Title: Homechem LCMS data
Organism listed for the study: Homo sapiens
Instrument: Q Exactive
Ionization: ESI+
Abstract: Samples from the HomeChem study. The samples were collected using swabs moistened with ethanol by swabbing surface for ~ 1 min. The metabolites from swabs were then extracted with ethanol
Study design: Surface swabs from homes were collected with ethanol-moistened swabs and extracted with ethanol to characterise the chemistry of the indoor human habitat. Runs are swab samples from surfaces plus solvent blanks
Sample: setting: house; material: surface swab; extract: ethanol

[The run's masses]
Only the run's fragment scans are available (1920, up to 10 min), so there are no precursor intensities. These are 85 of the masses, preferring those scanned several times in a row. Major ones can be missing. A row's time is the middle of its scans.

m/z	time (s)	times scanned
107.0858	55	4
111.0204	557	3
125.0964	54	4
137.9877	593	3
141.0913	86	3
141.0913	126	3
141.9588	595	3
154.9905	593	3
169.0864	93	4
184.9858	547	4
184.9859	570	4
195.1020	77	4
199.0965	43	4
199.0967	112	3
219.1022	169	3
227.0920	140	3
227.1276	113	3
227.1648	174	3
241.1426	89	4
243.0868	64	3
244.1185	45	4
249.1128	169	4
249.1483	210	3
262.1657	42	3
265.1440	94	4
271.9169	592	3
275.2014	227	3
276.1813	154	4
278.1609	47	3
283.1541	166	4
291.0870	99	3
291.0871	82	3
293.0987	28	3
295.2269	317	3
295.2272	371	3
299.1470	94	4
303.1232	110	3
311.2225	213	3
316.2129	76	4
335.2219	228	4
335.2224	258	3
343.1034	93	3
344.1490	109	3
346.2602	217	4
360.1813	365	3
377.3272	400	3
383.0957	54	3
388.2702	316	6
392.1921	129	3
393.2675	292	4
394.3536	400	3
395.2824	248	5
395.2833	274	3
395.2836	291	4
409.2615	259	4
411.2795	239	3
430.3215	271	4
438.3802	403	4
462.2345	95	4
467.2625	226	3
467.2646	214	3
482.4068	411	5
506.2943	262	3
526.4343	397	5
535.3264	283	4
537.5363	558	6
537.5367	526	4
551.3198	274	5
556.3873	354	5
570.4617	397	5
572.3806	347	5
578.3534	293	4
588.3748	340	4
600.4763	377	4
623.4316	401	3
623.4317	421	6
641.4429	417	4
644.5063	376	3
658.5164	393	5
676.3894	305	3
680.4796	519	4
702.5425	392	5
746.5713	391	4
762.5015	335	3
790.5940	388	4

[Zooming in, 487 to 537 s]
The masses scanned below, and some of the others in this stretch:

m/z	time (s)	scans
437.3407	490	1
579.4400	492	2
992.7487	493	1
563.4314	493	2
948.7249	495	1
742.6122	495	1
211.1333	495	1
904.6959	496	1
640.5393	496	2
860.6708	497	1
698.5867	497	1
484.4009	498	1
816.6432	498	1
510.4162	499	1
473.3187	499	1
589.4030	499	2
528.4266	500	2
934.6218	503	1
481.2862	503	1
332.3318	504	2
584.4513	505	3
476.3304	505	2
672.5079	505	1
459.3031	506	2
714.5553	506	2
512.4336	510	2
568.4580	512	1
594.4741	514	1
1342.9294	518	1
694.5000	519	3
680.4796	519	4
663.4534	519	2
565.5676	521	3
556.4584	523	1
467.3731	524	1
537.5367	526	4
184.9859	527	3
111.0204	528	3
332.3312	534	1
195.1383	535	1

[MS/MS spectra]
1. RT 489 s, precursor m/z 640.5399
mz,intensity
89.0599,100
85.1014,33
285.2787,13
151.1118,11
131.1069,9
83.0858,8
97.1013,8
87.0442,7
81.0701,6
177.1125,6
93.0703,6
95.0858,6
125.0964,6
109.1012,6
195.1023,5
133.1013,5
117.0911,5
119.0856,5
Ion C34H74NO9+, likely [M+NH4]+ of C34H70O9; structure open. Class: Organooxygen compounds. This scan alone may not settle the call.
Peak assignments: m/z 285.2787 C18H37O2+; m/z 195.1023 C11H15O3+; m/z 151.1118 C10H15O+; m/z 131.1069 C7H15O2+; m/z 119.0856 C9H11+; m/z 117.0911 C6H13O2+; m/z 109.1012 C8H13+; m/z 97.1013 C7H13+; m/z 95.0858 C7H11+; m/z 93.0703 C7H9+; m/z 87.0442 C4H7O2+; m/z 85.1014 C6H13+; m/z 83.0858 C6H11+; m/z 81.0701 C6H9+
Candidates for C34H70O9 [M+NH4]+, with the chance of each: CCCCCCCCCCCCCCCOCCOCCOCCOCCOCCOCCOCCOCCOC(C)C 0.18; CCCCCCCCCCCCCCCCCCOCCOCCOCCOCCOCCOCCOCCOCCO 0.11; other 0.71

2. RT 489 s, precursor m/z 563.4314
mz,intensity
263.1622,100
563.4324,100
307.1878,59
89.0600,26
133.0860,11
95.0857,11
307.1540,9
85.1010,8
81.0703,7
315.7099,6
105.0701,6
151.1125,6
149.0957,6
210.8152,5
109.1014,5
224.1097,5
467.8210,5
By mass alone: 151.1125 C10H15O+, 109.1014 C8H13+, 105.0701 C8H9+, 95.0857 C7H11+, 89.0600 C4H9O2+, 85.1010 C6H13+, 81.0703 C6H9+. Possible markers: 89.0600 (polyethylene glycol unit).

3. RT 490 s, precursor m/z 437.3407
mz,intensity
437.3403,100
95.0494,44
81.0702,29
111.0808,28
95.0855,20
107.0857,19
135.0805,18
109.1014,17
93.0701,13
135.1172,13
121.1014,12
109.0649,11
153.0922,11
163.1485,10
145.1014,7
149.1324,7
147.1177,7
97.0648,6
Best ion formula, uncertain: C30H45O2+. This scan alone may not settle the call.
Peak assignments: m/z 437.3403 C30H45O2+ (precursor); m/z 163.1485 C12H19+; m/z 153.0922 C9H13O2+; m/z 149.1324 C11H17+; m/z 147.1177 C11H15+; m/z 145.1014 C11H13+; m/z 135.1172 C10H15+; m/z 111.0808 C7H11O+; m/z 109.1014 C8H13+; m/z 109.0649 C7H9O+; m/z 107.0857 C8H11+; m/z 97.0648 C6H9O+; m/z 95.0855 C7H11+; m/z 95.0494 C6H7O+; m/z 93.0701 C7H9+; m/z 81.0702 C6H9+

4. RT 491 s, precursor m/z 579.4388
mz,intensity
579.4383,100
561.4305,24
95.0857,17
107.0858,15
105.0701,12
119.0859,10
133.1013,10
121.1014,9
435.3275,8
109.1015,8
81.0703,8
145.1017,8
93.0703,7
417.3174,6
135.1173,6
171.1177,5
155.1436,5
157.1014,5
By mass alone: 171.1177 C13H15+, 157.1014 C12H13+, 155.1436 C10H19O+, 145.1017 C11H13+, 135.1173 C10H15+, 119.0859 C9H11+, 109.1015 C8H13+, 107.0858 C8H11+, 105.0701 C8H9+, 95.0857 C7H11+, 93.0703 C7H9+, 81.0703 C6H9+.

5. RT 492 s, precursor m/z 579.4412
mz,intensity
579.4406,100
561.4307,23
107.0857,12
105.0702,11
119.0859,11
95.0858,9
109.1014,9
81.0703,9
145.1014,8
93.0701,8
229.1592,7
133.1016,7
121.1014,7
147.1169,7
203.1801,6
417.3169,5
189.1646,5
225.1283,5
The ion is C38H59O4+.
Peak assignments: m/z 579.4406 C38H59O4+ (precursor); m/z 561.4307 C38H57O3+ loss of H2O; m/z 417.3169 C30H41O+ loss of C8H18O3; m/z 229.1592 C16H21O+; m/z 225.1283 C16H17O+; m/z 203.1801 C15H23+; m/z 189.1646 C14H21+; m/z 147.1169 C11H15+; m/z 145.1014 C11H13+; m/z 119.0859 C9H11+; m/z 109.1014 C8H13+; m/z 107.0857 C8H11+; m/z 105.0702 C8H9+; m/z 95.0858 C7H11+; m/z 93.0701 C7H9+; m/z 81.0703 C6H9+

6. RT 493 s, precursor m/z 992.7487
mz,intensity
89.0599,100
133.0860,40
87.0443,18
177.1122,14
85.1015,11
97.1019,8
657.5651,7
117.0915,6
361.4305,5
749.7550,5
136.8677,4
Tentatively CCCCCCCCCCCCCCCCCCOCCOCCOCCOCCOCCOCCOCCOCCOCCOCCOCCOCCOCCOCCOCCOCCO or a related isomer (C50H102O17, [M+NH4]+).
Peak assignments: m/z 177.1122 C8H17O4+; m/z 117.0915 C6H13O2+; m/z 97.1019 C7H13+; m/z 89.0599 C4H9O2+; m/z 87.0443 C4H7O2+; m/z 85.1015 C6H13+

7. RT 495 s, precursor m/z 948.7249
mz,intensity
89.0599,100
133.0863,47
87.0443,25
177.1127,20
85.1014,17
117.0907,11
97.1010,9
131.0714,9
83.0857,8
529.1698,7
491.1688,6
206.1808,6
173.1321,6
Ion C48H102NO16+, likely [M+NH4]+ of C48H98O16; structure open.
Peak assignments: m/z 177.1127 C8H17O4+; m/z 173.1321 C13H17+; m/z 131.0714 C6H11O3+; m/z 117.0907 C6H13O2+; m/z 97.1010 C7H13+; m/z 89.0599 C4H9O2+; m/z 87.0443 C4H7O2+; m/z 85.1014 C6H13+; m/z 83.0857 C6H11+
Candidates for C48H98O16 [M+NH4]+, with the chance of each: CCCCCCCCCCCCCCCCCCOCCOCCOCCOCCOCCOCCOCCOCCOCCOCCOCCOCCOCCOCCOCCO 0.48; other 0.52

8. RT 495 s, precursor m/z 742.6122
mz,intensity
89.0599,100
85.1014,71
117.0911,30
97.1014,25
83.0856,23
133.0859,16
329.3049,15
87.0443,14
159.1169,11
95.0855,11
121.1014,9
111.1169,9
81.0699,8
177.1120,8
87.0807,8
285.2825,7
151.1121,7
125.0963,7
By mass alone: 159.1169 C12H15+, 151.1121 C10H15O+, 117.0911 C6H13O2+, 111.1169 C8H15+, 97.1014 C7H13+, 95.0855 C7H11+, 89.0599 C4H9O2+, 87.0807 C5H11O+, 87.0443 C4H7O2+, 85.1014 C6H13+, 83.0856 C6H11+, 81.0699 C6H9+. Possible markers: 89.0599 (polyethylene glycol unit).

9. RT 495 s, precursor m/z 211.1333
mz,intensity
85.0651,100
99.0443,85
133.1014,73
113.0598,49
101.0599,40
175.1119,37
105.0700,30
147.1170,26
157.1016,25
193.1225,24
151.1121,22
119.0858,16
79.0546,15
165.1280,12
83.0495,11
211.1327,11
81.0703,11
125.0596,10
The ion is C12H19O3+.
Peak assignments: m/z 211.1327 C12H19O3+ (precursor); m/z 193.1225 C12H17O2+ loss of H2O; m/z 175.1119 C12H15O+ loss of 2 H2O; m/z 165.1280 C11H17O+ loss of CH2O2; m/z 157.1016 C12H13+ loss of 3 H2O; m/z 151.1121 C10H15O+ loss of C2H4O2; m/z 147.1170 C11H15+ loss of CH2O2 + H2O; m/z 125.0596 C7H9O2+ loss of C5H10O; m/z 119.0858 C9H11+ loss of C3H8O3; m/z 113.0598 C6H9O2+ loss of C6H10O; m/z 105.0700 C8H9+ loss of C4H10O3; m/z 101.0599 C5H9O2+ loss of C7H10O; m/z 99.0443 C5H7O2+ loss of C7H12O; m/z 85.0651 C5H9O+ loss of C7H10O2; m/z 83.0495 C5H7O+ loss of C7H12O2; m/z 81.0703 C6H9+ loss of C6H10O3; m/z 79.0546 C6H7+ loss of C6H12O3

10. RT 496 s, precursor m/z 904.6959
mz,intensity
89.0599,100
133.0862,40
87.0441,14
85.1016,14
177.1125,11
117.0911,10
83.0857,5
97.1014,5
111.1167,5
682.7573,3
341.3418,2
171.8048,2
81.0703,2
Ion C46H98NO15+, likely [M+NH4]+ of C46H94O15; structure open. Class: Organooxygen compounds.
Peak assignments: m/z 177.1125 C8H17O4+; m/z 117.0911 C6H13O2+; m/z 111.1167 C8H15+; m/z 97.1014 C7H13+; m/z 89.0599 C4H9O2+; m/z 87.0441 C4H7O2+; m/z 85.1016 C6H13+; m/z 83.0857 C6H11+
Candidates for C46H94O15 [M+NH4]+, with the chance of each: CCCCCCCCCCCCCCCCCCOCCOCCOCCOCCOCCOCCOCCOCCOCCOCCOCCOCCOCCOCCO 0.48; other 0.52

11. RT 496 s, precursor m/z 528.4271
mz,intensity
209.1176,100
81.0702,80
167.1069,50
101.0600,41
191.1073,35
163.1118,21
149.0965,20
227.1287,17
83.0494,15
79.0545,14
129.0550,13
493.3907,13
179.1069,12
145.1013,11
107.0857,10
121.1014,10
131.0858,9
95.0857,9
The ion is C30H58NO6+.
Peak assignments: m/z 493.3907 C30H53O5+ loss of H2O + NH3; m/z 227.1287 C12H19O4+; m/z 209.1176 C12H17O3+; m/z 191.1073 C12H15O2+; m/z 179.1069 C11H15O2+; m/z 167.1069 C10H15O2+; m/z 163.1118 C11H15O+; m/z 149.0965 C10H13O+; m/z 145.1013 C11H13+; m/z 131.0858 C10H11+; m/z 129.0550 C6H9O3+; m/z 107.0857 C8H11+; m/z 101.0600 C5H9O2+; m/z 95.0857 C7H11+; m/z 83.0494 C5H7O+; m/z 81.0702 C6H9+; m/z 79.0545 C6H7+

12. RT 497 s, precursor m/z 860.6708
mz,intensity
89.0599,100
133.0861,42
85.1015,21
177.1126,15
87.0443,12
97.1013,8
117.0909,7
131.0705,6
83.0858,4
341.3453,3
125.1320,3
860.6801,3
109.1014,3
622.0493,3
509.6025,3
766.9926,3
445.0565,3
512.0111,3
Tentatively CCCCCCCCCCCCCCCCCCOCCOCCOCCOCCOCCOCCOCCOCCOCCOCCOCCOCCOCCO or a related isomer (C44H90O14, [M+NH4]+). Class: Organooxygen compounds.
Peak assignments: m/z 177.1126 C8H17O4+; m/z 131.0705 C6H11O3+; m/z 117.0909 C6H13O2+; m/z 97.1013 C7H13+; m/z 89.0599 C4H9O2+; m/z 87.0443 C4H7O2+; m/z 85.1015 C6H13+; m/z 83.0858 C6H11+

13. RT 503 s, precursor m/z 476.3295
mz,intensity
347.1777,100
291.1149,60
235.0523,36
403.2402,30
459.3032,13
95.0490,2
[M+NH4]+ of C28H43O3P; best candidate, uncertain: bis(2,4-ditert-butylphenyl) hydrogen phosphite, CC(C)(C)c1ccc(OP(O)Oc2ccc(C(C)(C)C)cc2C(C)(C)C)c(C(C)(C)C)c1. Class: Benzene and substituted derivatives.
Peak assignments: m/z 459.3032 C28H44O3P+ loss of NH3; m/z 403.2402 C24H36O3P+ loss of C4H11N; m/z 347.1777 C20H28O3P+ loss of C8H19N; m/z 291.1149 C16H20O3P+ loss of C12H27N; m/z 235.0523 C12H12O3P+
Candidates for C28H43O3P [M+NH4]+, with the chance of each: bis(2,4-ditert-butylphenyl) hydrogen phosphite, CC(C)(C)c1ccc(OP(O)Oc2ccc(C(C)(C)C)cc2C(C)(C)C)c(C(C)(C)C)c1 0.57; other 0.43

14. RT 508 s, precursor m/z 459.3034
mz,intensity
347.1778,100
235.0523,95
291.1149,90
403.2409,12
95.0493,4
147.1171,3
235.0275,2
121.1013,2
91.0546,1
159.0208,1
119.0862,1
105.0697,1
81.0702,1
Comes out with scan 13, and the two masses fit one molecule, C28H43O3P, as [M+NH4]+ there and [M+H]+ here. That would make the ion C28H44O3P+.
Peak assignments: m/z 403.2409 C24H36O3P+ loss of C4H8; m/z 347.1778 C20H28O3P+ loss of C8H16; m/z 291.1149 C16H20O3P+ loss of C12H24; m/z 235.0523 C12H12O3P+

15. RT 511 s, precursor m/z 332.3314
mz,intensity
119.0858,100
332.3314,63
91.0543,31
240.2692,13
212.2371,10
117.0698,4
The ion is C23H42N+. Class: Benzene and substituted derivatives.
Peak assignments: m/z 332.3314 C23H42N+ (precursor); m/z 240.2692 C16H34N+ loss of C7H8; m/z 212.2371 C14H30N+ loss of C9H12; m/z 119.0858 C9H11+; m/z 91.0543 C7H7+

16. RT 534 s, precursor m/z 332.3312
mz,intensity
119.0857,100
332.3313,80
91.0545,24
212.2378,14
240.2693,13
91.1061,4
The ion is C23H42N+.
Peak assignments: m/z 332.3313 C23H42N+ (precursor); m/z 240.2693 C16H34N+ loss of C7H8; m/z 212.2378 C14H30N+ loss of C9H12; m/z 119.0857 C9H11+; m/z 91.0545 C7H7+

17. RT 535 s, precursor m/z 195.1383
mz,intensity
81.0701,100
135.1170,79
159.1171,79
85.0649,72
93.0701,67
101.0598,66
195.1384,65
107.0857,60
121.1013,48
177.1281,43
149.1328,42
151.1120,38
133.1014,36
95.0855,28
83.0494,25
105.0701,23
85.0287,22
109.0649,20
The ion is C12H19O2+.
Peak assignments: m/z 195.1384 C12H19O2+ (precursor); m/z 177.1281 C12H17O+ loss of H2O; m/z 159.1171 C12H15+ loss of 2 H2O; m/z 151.1120 C10H15O+ loss of C2H4O; m/z 149.1328 C11H17+ loss of CH2O2; m/z 135.1170 C10H15+ loss of C2H4O2; m/z 109.0649 C7H9O+ loss of C5H10O; m/z 107.0857 C8H11+ loss of C4H8O2; m/z 105.0701 C8H9+ loss of C4H10O2; m/z 101.0598 C5H9O2+ loss of C7H10; m/z 95.0855 C7H11+ loss of C5H8O2; m/z 93.0701 C7H9+ loss of C5H10O2; m/z 85.0649 C5H9O+ loss of C7H10O; m/z 85.0287 C4H5O2+ loss of C8H14; m/z 83.0494 C5H7O+ loss of C7H12O; m/z 81.0701 C6H9+ loss of C6H10O2

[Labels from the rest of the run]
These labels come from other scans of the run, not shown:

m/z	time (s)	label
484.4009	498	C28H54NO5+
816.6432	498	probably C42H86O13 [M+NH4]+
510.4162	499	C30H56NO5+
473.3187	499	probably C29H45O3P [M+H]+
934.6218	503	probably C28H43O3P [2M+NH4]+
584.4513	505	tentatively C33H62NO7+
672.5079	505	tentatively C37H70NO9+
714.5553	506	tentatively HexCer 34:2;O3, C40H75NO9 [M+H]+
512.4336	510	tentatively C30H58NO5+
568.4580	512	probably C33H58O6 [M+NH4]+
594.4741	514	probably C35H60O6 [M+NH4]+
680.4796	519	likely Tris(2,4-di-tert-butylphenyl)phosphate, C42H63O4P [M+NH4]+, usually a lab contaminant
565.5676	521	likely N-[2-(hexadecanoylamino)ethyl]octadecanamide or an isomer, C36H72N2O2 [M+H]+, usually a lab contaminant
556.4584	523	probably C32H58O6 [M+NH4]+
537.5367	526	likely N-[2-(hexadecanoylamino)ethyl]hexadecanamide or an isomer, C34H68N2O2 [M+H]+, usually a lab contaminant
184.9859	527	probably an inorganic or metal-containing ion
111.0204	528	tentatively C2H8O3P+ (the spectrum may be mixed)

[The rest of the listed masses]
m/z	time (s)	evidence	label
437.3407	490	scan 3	tentatively C30H45O2+
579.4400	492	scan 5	C38H59O4+
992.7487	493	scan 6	tentatively CCCCCCCCCCCCCCCCCCOCCOCCOCCOCCOCCOCCOCCOCCOCCOCCOCCOCCOCCOCCOCCOCCO or an isomer, C50H102O17 [M+NH4]+, usually a lab contaminant
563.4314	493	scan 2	unlabelled
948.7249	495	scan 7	probably C48H98O16 [M+NH4]+
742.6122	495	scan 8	unlabelled
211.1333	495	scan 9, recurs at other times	C12H19O3+ (perhaps background, or a peak's tail)
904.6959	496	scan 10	probably C46H94O15 [M+NH4]+
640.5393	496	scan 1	probably C34H70O9 [M+NH4]+
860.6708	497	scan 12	tentatively CCCCCCCCCCCCCCCCCCOCCOCCOCCOCCOCCOCCOCCOCCOCCOCCOCCOCCOCCO or an isomer, C44H90O14 [M+NH4]+, usually a lab contaminant
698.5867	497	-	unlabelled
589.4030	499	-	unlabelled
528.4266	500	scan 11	C30H58NO6+
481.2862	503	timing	probably [M+Na]+ of the molecule that gives 476.3304 (C28H43O3P), usually a lab contaminant
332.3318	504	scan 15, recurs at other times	C23H42N+ (perhaps background, or a peak's tail)
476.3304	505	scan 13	tentatively bis(2,4-ditert-butylphenyl) hydrogen phosphite, C28H43O3P [M+NH4]+, usually a lab contaminant
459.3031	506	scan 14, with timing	probably [M+H]+ of the molecule that gives 476.3304 (C28H43O3P), usually a lab contaminant
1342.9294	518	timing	probably [2M+NH4]+ of the molecule that gives 680.4796 (likely Tris(2,4-di-tert-butylphenyl)phosphate), usually a lab contaminant
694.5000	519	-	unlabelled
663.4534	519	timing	probably [M+H]+ of the molecule that gives 680.4796 (likely Tris(2,4-di-tert-butylphenyl)phosphate), usually a lab contaminant
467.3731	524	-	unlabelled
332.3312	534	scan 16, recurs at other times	C23H42N+ (perhaps background, or a peak's tail)
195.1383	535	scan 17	C12H19O2+

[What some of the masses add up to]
- At 505 s, 3 masses probably come from one molecule, tentatively bis(2,4-ditert-butylphenyl) hydrogen phosphite (C28H43O3P), usually a lab contaminant: 476.3304 [M+NH4]+, 459.3031 [M+H]+ and 481.2862 [M+Na]+.
- At 519 s, 3 masses probably come from one molecule, likely Tris(2,4-di-tert-butylphenyl)phosphate (C42H63O4P), usually a lab contaminant: 680.4796 [M+NH4]+, 663.4534 [M+H]+ and 1342.9294 [2M+NH4]+.